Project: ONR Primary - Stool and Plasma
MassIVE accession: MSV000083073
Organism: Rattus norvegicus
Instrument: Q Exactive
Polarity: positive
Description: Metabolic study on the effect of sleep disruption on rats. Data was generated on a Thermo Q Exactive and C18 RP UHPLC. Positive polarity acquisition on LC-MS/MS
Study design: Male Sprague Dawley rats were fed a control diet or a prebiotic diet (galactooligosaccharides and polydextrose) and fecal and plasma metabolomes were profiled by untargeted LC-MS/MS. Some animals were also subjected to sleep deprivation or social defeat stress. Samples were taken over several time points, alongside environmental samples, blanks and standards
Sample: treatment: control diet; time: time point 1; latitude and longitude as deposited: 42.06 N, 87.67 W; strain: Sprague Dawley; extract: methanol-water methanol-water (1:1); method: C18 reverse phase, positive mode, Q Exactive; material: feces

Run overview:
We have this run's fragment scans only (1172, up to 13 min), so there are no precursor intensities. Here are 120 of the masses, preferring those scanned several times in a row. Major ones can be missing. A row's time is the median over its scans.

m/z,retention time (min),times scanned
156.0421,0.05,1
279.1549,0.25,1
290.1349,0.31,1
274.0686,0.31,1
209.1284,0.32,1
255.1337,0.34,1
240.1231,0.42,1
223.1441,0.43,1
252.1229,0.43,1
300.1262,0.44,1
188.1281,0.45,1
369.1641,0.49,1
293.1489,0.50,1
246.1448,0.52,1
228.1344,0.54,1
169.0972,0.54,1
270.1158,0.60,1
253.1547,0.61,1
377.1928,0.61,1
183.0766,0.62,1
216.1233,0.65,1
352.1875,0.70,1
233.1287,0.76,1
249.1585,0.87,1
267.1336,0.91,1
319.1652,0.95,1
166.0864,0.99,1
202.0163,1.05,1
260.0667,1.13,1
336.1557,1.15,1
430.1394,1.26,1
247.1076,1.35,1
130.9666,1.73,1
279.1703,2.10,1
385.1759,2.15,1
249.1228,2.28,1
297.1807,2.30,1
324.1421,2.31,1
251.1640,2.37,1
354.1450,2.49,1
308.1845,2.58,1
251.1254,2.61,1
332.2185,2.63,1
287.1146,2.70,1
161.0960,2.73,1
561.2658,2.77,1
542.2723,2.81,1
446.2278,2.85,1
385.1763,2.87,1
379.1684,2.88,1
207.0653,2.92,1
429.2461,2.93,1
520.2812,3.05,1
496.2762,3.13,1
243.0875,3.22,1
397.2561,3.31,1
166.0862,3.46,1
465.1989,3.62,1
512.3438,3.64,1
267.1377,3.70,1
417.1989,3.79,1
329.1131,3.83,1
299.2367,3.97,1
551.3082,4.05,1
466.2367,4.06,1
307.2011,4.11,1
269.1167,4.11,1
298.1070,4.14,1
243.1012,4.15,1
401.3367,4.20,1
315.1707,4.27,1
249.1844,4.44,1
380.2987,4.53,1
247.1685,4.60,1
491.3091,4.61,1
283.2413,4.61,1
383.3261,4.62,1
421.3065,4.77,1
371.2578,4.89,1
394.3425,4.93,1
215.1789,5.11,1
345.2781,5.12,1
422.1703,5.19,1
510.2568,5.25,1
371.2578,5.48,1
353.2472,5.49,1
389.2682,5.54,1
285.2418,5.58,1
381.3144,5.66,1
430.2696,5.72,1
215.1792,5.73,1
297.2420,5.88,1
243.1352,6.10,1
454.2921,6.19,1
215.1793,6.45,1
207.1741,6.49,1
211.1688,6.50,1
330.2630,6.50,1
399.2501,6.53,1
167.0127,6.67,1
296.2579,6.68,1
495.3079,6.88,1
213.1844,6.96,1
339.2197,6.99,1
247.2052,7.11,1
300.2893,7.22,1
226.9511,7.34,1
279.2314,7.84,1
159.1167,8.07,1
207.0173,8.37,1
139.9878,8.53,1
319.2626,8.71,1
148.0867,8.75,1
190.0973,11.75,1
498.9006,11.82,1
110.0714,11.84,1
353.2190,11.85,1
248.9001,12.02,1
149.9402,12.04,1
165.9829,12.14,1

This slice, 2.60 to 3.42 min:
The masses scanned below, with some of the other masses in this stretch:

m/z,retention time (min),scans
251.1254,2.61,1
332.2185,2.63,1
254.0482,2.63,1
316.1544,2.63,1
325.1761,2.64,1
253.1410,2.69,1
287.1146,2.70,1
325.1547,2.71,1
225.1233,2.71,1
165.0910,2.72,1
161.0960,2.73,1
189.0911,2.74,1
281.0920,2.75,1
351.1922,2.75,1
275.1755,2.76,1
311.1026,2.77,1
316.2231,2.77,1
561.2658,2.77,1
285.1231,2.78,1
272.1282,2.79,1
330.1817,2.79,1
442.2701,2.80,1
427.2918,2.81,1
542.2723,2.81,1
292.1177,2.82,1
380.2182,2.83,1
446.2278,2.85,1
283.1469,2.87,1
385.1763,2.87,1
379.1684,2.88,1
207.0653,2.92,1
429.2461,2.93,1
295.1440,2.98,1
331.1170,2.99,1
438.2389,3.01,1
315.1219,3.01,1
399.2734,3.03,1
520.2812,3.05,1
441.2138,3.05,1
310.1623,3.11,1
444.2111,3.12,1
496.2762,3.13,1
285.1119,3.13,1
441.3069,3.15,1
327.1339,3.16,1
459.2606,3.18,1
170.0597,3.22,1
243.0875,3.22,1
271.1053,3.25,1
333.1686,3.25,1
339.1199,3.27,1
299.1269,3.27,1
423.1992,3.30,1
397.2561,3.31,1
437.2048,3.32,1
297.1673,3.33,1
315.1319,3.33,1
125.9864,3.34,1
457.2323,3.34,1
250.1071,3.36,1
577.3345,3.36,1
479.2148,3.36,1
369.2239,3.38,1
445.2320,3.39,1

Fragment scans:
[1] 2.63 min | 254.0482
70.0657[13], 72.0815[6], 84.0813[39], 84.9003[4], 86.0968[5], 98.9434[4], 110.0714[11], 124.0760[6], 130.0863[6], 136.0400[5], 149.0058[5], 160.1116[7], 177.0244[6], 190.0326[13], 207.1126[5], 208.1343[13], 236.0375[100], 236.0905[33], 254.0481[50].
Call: Neutral losses: H2O to 236.0375, CH2O2 + H2O to 190.0326. By mass alone: 124.0760 C7H10NO+, 84.0813 C5H10N+, 70.0657 C4H8N+.

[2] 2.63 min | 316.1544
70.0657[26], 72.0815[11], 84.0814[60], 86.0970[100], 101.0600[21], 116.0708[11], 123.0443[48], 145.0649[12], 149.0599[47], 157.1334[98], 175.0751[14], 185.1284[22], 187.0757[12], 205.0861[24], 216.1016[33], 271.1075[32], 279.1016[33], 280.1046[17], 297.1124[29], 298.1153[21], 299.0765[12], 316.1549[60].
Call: By mass alone: 157.1334 C8H17N2O+, 123.0443 C7H7O2+, 116.0708 C5H10NO2+, 101.0600 C5H9O2+, 86.0970 C5H12N+, 84.0814 C5H10N+, 72.0815 C4H10N+, 70.0657 C4H8N+.

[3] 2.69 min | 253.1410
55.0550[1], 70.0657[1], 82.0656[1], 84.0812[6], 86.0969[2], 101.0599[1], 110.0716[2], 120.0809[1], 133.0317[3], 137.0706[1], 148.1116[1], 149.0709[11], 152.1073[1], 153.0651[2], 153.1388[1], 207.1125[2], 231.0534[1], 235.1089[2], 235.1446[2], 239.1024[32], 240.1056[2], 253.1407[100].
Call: By mass alone: 110.0716 C5H8N3+, 86.0969 C5H12N+, 84.0812 C5H10N+.

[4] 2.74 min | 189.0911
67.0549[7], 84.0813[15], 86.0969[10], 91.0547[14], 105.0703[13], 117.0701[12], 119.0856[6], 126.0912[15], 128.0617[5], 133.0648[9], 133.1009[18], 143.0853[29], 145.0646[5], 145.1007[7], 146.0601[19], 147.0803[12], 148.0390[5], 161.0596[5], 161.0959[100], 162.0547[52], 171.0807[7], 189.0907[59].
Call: Neutral losses: CO to 161.0959, C2H2O to 147.0803, CH2O2 to 143.0853. By mass alone: 143.0853 C11H11+, 133.1009 C10H13+, 126.0912 C7H12NO+, 119.0856 C9H11+, 117.0701 C9H9+, 105.0703 C8H9+, 91.0547 C7H7+, 86.0969 C5H12N+, 84.0813 C5H10N+, 67.0549 C5H7+.

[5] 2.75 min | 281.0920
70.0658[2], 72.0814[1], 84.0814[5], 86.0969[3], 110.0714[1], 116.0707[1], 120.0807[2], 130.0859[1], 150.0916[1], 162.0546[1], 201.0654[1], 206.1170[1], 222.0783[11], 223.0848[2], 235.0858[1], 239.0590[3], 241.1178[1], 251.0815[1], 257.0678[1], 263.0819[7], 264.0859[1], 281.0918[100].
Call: Ion C16H13N2O3+, likely [M+H]+ of C16H12N2O3; structure open.
Annotated peaks:
- 281.0918 precursor
- 263.0819 C16H11N2O2+
- 251.0815 C15H11N2O2+
- 239.0590 C14H9NO3+•
- 222.0783 C14H10N2O+•
- 201.0654 C11H9N2O2+
- 162.0546 C9H8NO2+

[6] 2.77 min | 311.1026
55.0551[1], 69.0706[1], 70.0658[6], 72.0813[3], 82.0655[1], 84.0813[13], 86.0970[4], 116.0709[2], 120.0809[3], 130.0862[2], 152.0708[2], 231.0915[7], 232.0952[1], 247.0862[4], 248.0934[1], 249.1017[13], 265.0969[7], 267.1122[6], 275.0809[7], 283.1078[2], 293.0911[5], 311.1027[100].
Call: Ion C17H15N2O4+; neutral C17H14N2O4, RDBE 12; structure open.
Annotated peaks:
- 311.1027 precursor
- 283.1078 C16H15N2O3+
- 275.0809 C17H11N2O2+
- 267.1122 C16H15N2O2+
- 265.0969 C16H13N2O2+
- 249.1017 C16H13N2O+
- 247.0862 C16H11N2O+
- 231.0915 C16H11N2+
- 152.0708 C8H10NO2+
- 120.0809 C8H10N+
- 82.0655 C5H8N+
- 70.0658 C4H8N+
- 69.0706 C5H9+
- 55.0551 C4H7+

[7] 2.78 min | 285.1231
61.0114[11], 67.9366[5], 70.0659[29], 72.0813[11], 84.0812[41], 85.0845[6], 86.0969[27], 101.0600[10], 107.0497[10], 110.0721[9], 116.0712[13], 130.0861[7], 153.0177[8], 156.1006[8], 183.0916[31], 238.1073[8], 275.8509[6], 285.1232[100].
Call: Best ion formula, uncertain: C16H17N2O3+.
Annotated peaks:
- 285.1232 precursor
- 183.0916 C12H11N2+
- 130.0861 C6H12NO2+
- 116.0712 C5H10NO2+
- 107.0497 C7H7O+
- 101.0600 C5H9O2+
- 84.0812 C5H10N+
- 72.0813 C4H10N+
- 70.0659 C4H8N+

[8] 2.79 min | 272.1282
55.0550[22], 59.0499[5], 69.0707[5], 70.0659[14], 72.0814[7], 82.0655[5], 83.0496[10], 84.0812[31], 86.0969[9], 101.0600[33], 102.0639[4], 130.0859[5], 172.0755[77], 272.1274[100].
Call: The ion is C16H18NO3+.
Annotated peaks:
- 272.1274 precursor
- 172.0755 C11H10NO+
- 130.0859 C6H12NO2+
- 101.0600 C5H9O2+
- 86.0969 C5H12N+
- 84.0812 C5H10N+
- 83.0496 C5H7O+
- 82.0655 C5H8N+
- 72.0814 C4H10N+
- 70.0659 C4H8N+
- 69.0707 C5H9+
- 59.0499 C3H7O+
- 55.0550 C4H7+

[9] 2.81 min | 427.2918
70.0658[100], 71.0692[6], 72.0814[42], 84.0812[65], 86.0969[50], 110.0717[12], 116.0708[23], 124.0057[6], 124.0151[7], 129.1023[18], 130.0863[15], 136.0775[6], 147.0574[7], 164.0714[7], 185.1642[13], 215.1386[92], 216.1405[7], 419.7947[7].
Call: Ion C21H39N4O5+, likely [M+H]+ of C21H38N4O5; structure open. Likely class: Polypeptides.
Annotated peaks:
- 215.1386 C10H19N2O3+
- 185.1642 C10H21N2O+
- 164.0714 C9H10NO2+
- 130.0863 C6H12NO2+
- 129.1023 C6H13N2O+
- 124.0151 C4H2N3O2+
- 116.0708 C5H10NO2+
- 110.0717 C5H8N3+
- 86.0969 C5H12N+
- 84.0812 C5H10N+
- 72.0814 C4H10N+
- 70.0658 C4H8N+
Ranked candidates for C21H38N4O5 [M+H]+:
- 0.15 CC(C)CC(NC(=O)C(N)C(C)C)C(=O)N1CCCC1C(=O)NC(C(=O)O)C(C)C
- 0.07 CCC(C)C(NC(=O)C(N)C(C)C)C(=O)N1CCCC1C(=O)NC(C(=O)O)C(C)C (in silico)
- 0.78 none of these

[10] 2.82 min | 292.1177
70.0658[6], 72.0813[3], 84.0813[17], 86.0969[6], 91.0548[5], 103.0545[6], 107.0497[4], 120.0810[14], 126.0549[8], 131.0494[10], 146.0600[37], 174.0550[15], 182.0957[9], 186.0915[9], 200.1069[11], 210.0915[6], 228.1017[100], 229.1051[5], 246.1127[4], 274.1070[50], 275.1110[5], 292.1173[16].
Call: The ion is C15H18NO5+.
Annotated peaks:
- 292.1173 precursor
- 274.1070 C15H16NO4+
- 228.1017 C14H14NO2+
- 210.0915 C14H12NO+
- 200.1069 C13H14NO+
- 186.0915 C12H12NO+
- 174.0550 C10H8NO2+
- 146.0600 C9H8NO+
- 131.0494 C9H7O+
- 126.0549 C6H8NO2+
- 120.0810 C8H10N+
- 107.0497 C7H7O+
- 103.0545 C8H7+
- 91.0548 C7H7+
- 86.0969 C5H12N+
- 84.0813 C5H10N+
- 70.0658 C4H8N+
Ranked candidates for C15H17NO5 [M+H]+:
- 0.14 O=C(O)CC=CCC(=O)NC(Cc1ccccc1)C(=O)O (in silico)
- 0.86 none of these

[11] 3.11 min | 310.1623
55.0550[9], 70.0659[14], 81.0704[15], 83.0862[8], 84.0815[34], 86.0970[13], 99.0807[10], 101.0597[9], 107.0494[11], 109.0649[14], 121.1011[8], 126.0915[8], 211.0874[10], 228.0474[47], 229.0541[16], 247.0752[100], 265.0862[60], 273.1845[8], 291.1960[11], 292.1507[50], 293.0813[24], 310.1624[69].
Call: By mass alone: 126.0915 C7H12NO+, 121.1011 C9H13+, 109.0649 C7H9O+, 107.0494 C7H7O+, 101.0597 C5H9O2+, 99.0807 C6H11O+, 86.0970 C5H12N+, 84.0815 C5H10N+, 83.0862 C6H11+, 81.0704 C6H9+.

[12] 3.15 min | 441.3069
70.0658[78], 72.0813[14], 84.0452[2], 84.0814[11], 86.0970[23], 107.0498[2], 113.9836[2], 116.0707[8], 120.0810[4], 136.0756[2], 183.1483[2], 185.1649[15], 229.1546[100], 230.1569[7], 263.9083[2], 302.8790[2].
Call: Ion C22H41N4O5+, likely [M+H]+ of C22H40N4O5; structure open.
Annotated peaks:
- 229.1546 C11H21N2O3+
- 185.1649 C10H21N2O+
- 120.0810 C8H10N+
- 116.0707 C5H10NO2+
- 86.0970 C5H12N+
- 84.0814 C5H10N+
- 72.0813 C4H10N+
- 70.0658 C4H8N+

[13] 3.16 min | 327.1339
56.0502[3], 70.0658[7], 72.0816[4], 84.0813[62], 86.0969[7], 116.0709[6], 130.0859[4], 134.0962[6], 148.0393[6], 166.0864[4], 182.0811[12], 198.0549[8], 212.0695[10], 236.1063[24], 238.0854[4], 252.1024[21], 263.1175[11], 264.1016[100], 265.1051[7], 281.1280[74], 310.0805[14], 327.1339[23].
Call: Ion C18H19N2O4+, likely [M+H]+ of C18H18N2O4; structure open.
Annotated peaks:
- 327.1339 precursor
- 281.1280 C17H17N2O2+
- 264.1016 C17H14NO2+
- 263.1175 C17H15N2O+
- 252.1024 C16H14NO2+
- 198.0549 C12H8NO2+
- 182.0811 C9H12NO3+
- 148.0393 C8H6NO2+
- 134.0962 C9H12N+
- 116.0709 C5H10NO2+
- 86.0969 C5H12N+
- 84.0813 C5H10N+
- 72.0816 C4H10N+
- 70.0658 C4H8N+
Ranked candidates for C18H18N2O4 [M+H]+:
- 0.18 NC(CCCCN1C(=O)c2cccc3cccc(c23)C1=O)C(=O)O (in silico)
- 0.82 none of these

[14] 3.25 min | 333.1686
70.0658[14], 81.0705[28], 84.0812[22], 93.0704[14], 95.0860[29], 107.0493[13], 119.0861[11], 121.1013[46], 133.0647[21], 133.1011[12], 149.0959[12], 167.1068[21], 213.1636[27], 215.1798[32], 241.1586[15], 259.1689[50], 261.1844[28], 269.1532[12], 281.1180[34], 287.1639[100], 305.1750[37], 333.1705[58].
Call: Formula only (level 4): ion C19H25O5+; adduct uncertain.
Annotated peaks:
- 333.1705 precursor
- 305.1750 C18H25O4+
- 287.1639 C18H23O3+
- 281.1180 C18H17O3+
- 269.1532 C18H21O2+
- 261.1844 C17H25O2+
- 259.1689 C17H23O2+
- 241.1586 C17H21O+
- 215.1798 C16H23+
- 213.1636 C16H21+
- 167.1068 C10H15O2+
- 149.0959 C10H13O+
- 133.1011 C10H13+
- 133.0647 C9H9O+
- 121.1013 C9H13+
- 119.0861 C9H11+
- 107.0493 C7H7O+
- 95.0860 C7H11+
- 93.0704 C7H9+
- 81.0705 C6H9+

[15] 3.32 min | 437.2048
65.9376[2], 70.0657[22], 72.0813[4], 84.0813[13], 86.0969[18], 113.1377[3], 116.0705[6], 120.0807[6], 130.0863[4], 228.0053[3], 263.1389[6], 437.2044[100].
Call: Ion C23H30N2NaO5+, likely [M+Na]+ of C23H30N2O5; structure open. Likely class: Phenols. This ion alone may not settle the call.
Annotated peaks:
- 437.2044 precursor
- 263.1389 C14H19N2O3+
- 130.0863 C6H12NO2+
- 120.0807 C8H10N+
- 116.0705 C5H10NO2+
- 86.0969 C5H12N+
- 84.0813 C5H10N+
- 72.0813 C4H10N+
- 70.0657 C4H8N+

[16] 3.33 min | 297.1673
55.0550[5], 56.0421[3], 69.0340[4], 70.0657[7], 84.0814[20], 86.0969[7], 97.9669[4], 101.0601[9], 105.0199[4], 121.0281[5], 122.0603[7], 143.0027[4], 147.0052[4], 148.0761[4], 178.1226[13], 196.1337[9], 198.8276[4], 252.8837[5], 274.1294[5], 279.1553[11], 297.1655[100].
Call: By mass alone: 122.0603 C7H8NO+, 101.0601 C5H9O2+, 86.0969 C5H12N+, 84.0814 C5H10N+, 70.0657 C4H8N+, 69.0340 C4H5O+.

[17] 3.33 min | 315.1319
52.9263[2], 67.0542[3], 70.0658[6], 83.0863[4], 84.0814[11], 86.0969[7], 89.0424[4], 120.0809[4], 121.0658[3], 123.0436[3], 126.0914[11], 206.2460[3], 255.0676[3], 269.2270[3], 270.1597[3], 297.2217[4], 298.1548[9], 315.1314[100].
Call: By mass alone: 126.0914 C7H12NO+, 120.0809 C8H10N+, 86.0969 C5H12N+, 84.0814 C5H10N+, 83.0863 C6H11+, 70.0658 C4H8N+, 67.0542 C5H7+.

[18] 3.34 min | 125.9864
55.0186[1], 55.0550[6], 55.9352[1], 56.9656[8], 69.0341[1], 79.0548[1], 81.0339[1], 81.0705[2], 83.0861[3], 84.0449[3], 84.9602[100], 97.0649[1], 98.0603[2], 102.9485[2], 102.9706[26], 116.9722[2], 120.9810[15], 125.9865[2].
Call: Likely calcium adduct ion: CaC3H4NO2+.

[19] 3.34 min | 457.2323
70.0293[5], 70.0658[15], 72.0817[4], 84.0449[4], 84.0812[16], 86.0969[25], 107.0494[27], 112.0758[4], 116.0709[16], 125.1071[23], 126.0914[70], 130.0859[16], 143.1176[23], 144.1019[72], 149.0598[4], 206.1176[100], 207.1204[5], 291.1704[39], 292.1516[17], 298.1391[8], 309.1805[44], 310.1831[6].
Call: Best ion formula, uncertain: C25H33N2O6+.
Annotated peaks:
- 309.1805 C16H25N2O4+
- 291.1704 C16H23N2O3+
- 206.1176 C12H16NO2+
- 149.0598 C9H9O2+
- 144.1019 C7H14NO2+
- 143.1176 C7H15N2O+
- 130.0859 C6H12NO2+
- 126.0914 C7H12NO+
- 125.1071 C7H13N2+
- 116.0709 C5H10NO2+
- 112.0758 C6H10NO+
- 107.0494 C7H7O+
- 86.0969 C5H12N+
- 84.0812 C5H10N+
- 84.0449 C4H6NO+
- 72.0817 C4H10N+
- 70.0658 C4H8N+
- 70.0293 C3H4NO+
Ranked candidates for C25H32N2O6 [M+H]+:
- 0.12 O=C(O)CCCN(CCCNC(=O)CCc1ccc(O)cc1)C(=O)CCc1ccc(O)cc1 (in silico)
- 0.88 none of these

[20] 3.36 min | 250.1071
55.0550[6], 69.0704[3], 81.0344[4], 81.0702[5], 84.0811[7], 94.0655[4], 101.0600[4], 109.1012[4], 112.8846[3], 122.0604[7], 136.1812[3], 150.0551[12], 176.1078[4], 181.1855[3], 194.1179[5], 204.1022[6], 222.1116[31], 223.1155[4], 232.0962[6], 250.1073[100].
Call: The ion is C13H16NO4+.
Annotated peaks:
- 250.1073 precursor
- 232.0962 C13H14NO3+
- 204.1022 C12H14NO2+
- 194.1179 C11H16NO2+
- 176.1078 C11H14NO+
- 150.0551 C8H8NO2+
- 122.0604 C7H8NO+
- 109.1012 C8H13+
- 101.0600 C5H9O2+
- 94.0655 C6H8N+
- 84.0811 C5H10N+
- 81.0702 C6H9+
- 81.0344 C5H5O+
- 69.0704 C5H9+
- 55.0550 C4H7+

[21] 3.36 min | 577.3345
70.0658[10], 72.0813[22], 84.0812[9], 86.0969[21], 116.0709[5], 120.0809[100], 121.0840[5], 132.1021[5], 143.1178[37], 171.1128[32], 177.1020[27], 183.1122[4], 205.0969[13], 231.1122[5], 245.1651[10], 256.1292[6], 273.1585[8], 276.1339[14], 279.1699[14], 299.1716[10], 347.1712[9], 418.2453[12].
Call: Ion C28H45N6O7+, likely [M+H]+ of C28H44N6O7; structure open.
Annotated peaks:
- 418.2453 C21H32N5O4+
- 347.1712 C17H23N4O4+
- 299.1716 C13H23N4O4+
- 279.1699 C15H23N2O3+
- 276.1339 C14H18N3O3+
- 256.1292 C11H18N3O4+
- 245.1651 C15H21N2O+
- 205.0969 C11H13N2O2+
- 183.1122 C9H15N2O2+
- 177.1020 C10H13N2O+
- 171.1128 C8H15N2O2+
- 143.1178 C7H15N2O+
- 132.1021 C6H14NO2+
- 120.0809 C8H10N+
- 116.0709 C5H10NO2+
- 86.0969 C5H12N+
- 84.0812 C5H10N+
- 72.0813 C4H10N+
- 70.0658 C4H8N+

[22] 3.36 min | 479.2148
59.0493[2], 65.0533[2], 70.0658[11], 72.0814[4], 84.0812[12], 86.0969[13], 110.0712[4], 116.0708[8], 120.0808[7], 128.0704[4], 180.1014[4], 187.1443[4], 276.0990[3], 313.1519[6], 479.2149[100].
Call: By mass alone: 120.0808 C8H10N+, 116.0708 C5H10NO2+, 110.0712 C5H8N3+, 86.0969 C5H12N+, 84.0812 C5H10N+, 72.0814 C4H10N+, 70.0658 C4H8N+, 59.0493 C3H7O+.

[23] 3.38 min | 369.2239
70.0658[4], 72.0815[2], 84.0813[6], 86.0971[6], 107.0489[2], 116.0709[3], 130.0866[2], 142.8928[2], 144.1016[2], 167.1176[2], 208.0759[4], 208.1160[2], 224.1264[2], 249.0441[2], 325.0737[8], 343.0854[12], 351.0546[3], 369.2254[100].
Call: By mass alone: 130.0866 C6H12NO2+, 116.0709 C5H10NO2+, 86.0971 C5H12N+, 84.0813 C5H10N+, 72.0815 C4H10N+, 70.0658 C4H8N+.

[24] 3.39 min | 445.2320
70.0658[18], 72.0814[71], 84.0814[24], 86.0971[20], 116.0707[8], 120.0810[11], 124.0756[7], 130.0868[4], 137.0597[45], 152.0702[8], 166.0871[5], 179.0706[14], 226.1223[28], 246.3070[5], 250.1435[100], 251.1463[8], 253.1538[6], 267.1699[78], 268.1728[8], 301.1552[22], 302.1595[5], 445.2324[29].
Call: [M+H]+ of C24H32N2O6; best candidate, uncertain: JBIR-94, COc1cc(CCC(=O)NCCCCNC(=O)CCc2ccc(O)c(OC)c2)ccc1O.
Annotated peaks:
- 445.2324 precursor
- 301.1552 C17H21N2O3+
- 267.1699 C14H23N2O3+
- 250.1435 C14H20NO3+
- 226.1223 C15H16NO+
- 179.0706 C10H11O3+
- 166.0871 C9H12NO2+
- 152.0702 C8H10NO2+
- 137.0597 C8H9O2+
- 130.0868 C6H12NO2+
- 124.0756 C7H10NO+
- 120.0810 C8H10N+
- 116.0707 C5H10NO2+
- 86.0971 C5H12N+
- 84.0814 C5H10N+
- 72.0814 C4H10N+
- 70.0658 C4H8N+
Ranked candidates for C24H32N2O6 [M+H]+:
- 0.65 JBIR-94, COc1cc(CCC(=O)NCCCCNC(=O)CCc2ccc(O)c(OC)c2)ccc1O
- 0.35 none of these

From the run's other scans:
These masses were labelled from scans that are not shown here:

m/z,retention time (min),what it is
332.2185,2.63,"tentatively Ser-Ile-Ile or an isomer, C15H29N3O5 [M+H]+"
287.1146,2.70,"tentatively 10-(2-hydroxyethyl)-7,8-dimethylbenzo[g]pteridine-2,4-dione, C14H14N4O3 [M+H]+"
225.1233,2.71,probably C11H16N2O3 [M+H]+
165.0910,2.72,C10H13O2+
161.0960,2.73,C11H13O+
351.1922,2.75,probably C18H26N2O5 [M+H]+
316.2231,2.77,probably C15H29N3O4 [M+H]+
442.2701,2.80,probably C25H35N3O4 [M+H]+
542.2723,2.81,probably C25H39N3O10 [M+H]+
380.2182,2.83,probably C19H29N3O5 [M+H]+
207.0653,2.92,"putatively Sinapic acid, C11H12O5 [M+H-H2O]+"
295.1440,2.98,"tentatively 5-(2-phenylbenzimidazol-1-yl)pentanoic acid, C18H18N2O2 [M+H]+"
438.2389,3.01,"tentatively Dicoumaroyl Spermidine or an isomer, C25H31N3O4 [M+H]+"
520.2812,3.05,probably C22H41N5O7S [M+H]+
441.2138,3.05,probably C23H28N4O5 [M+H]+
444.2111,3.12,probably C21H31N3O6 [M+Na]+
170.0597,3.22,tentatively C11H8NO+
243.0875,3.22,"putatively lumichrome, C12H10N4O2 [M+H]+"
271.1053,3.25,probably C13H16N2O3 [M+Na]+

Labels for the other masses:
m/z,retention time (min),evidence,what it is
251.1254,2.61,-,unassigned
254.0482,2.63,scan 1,unassigned
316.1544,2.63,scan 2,unassigned
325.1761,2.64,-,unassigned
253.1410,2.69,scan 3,unassigned
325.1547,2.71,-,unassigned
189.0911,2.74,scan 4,unassigned
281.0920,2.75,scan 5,probably C16H12N2O3 [M+H]+
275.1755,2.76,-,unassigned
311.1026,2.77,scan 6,C17H15N2O4+
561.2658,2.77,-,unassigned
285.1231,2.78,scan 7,tentatively C16H17N2O3+
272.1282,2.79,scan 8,C16H18NO3+
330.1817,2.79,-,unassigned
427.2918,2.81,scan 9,probably C21H38N4O5 [M+H]+
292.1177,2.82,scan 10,C15H18NO5+
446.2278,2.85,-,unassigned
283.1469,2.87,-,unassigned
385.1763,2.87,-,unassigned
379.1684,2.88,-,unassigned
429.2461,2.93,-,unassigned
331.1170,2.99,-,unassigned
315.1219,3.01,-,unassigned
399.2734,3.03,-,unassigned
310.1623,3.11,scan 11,unassigned
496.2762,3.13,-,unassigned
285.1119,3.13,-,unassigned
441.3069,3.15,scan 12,probably C22H40N4O5 [M+H]+
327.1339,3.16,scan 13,probably C18H18N2O4 [M+H]+
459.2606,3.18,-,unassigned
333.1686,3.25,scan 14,C19H25O5+
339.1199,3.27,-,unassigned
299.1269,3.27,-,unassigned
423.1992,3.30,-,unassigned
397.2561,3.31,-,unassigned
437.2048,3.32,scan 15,probably C23H30N2O5 [M+Na]+
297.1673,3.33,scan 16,unassigned
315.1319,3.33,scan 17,unassigned
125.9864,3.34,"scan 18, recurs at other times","probably a calcium adduct ion (perhaps background, or a peak's tail)"
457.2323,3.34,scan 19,tentatively C25H33N2O6+
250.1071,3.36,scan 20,C13H16NO4+
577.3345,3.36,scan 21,probably C28H44N6O7 [M+H]+
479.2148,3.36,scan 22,unassigned
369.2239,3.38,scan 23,unassigned
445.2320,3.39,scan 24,"tentatively JBIR-94, C24H32N2O6 [M+H]+"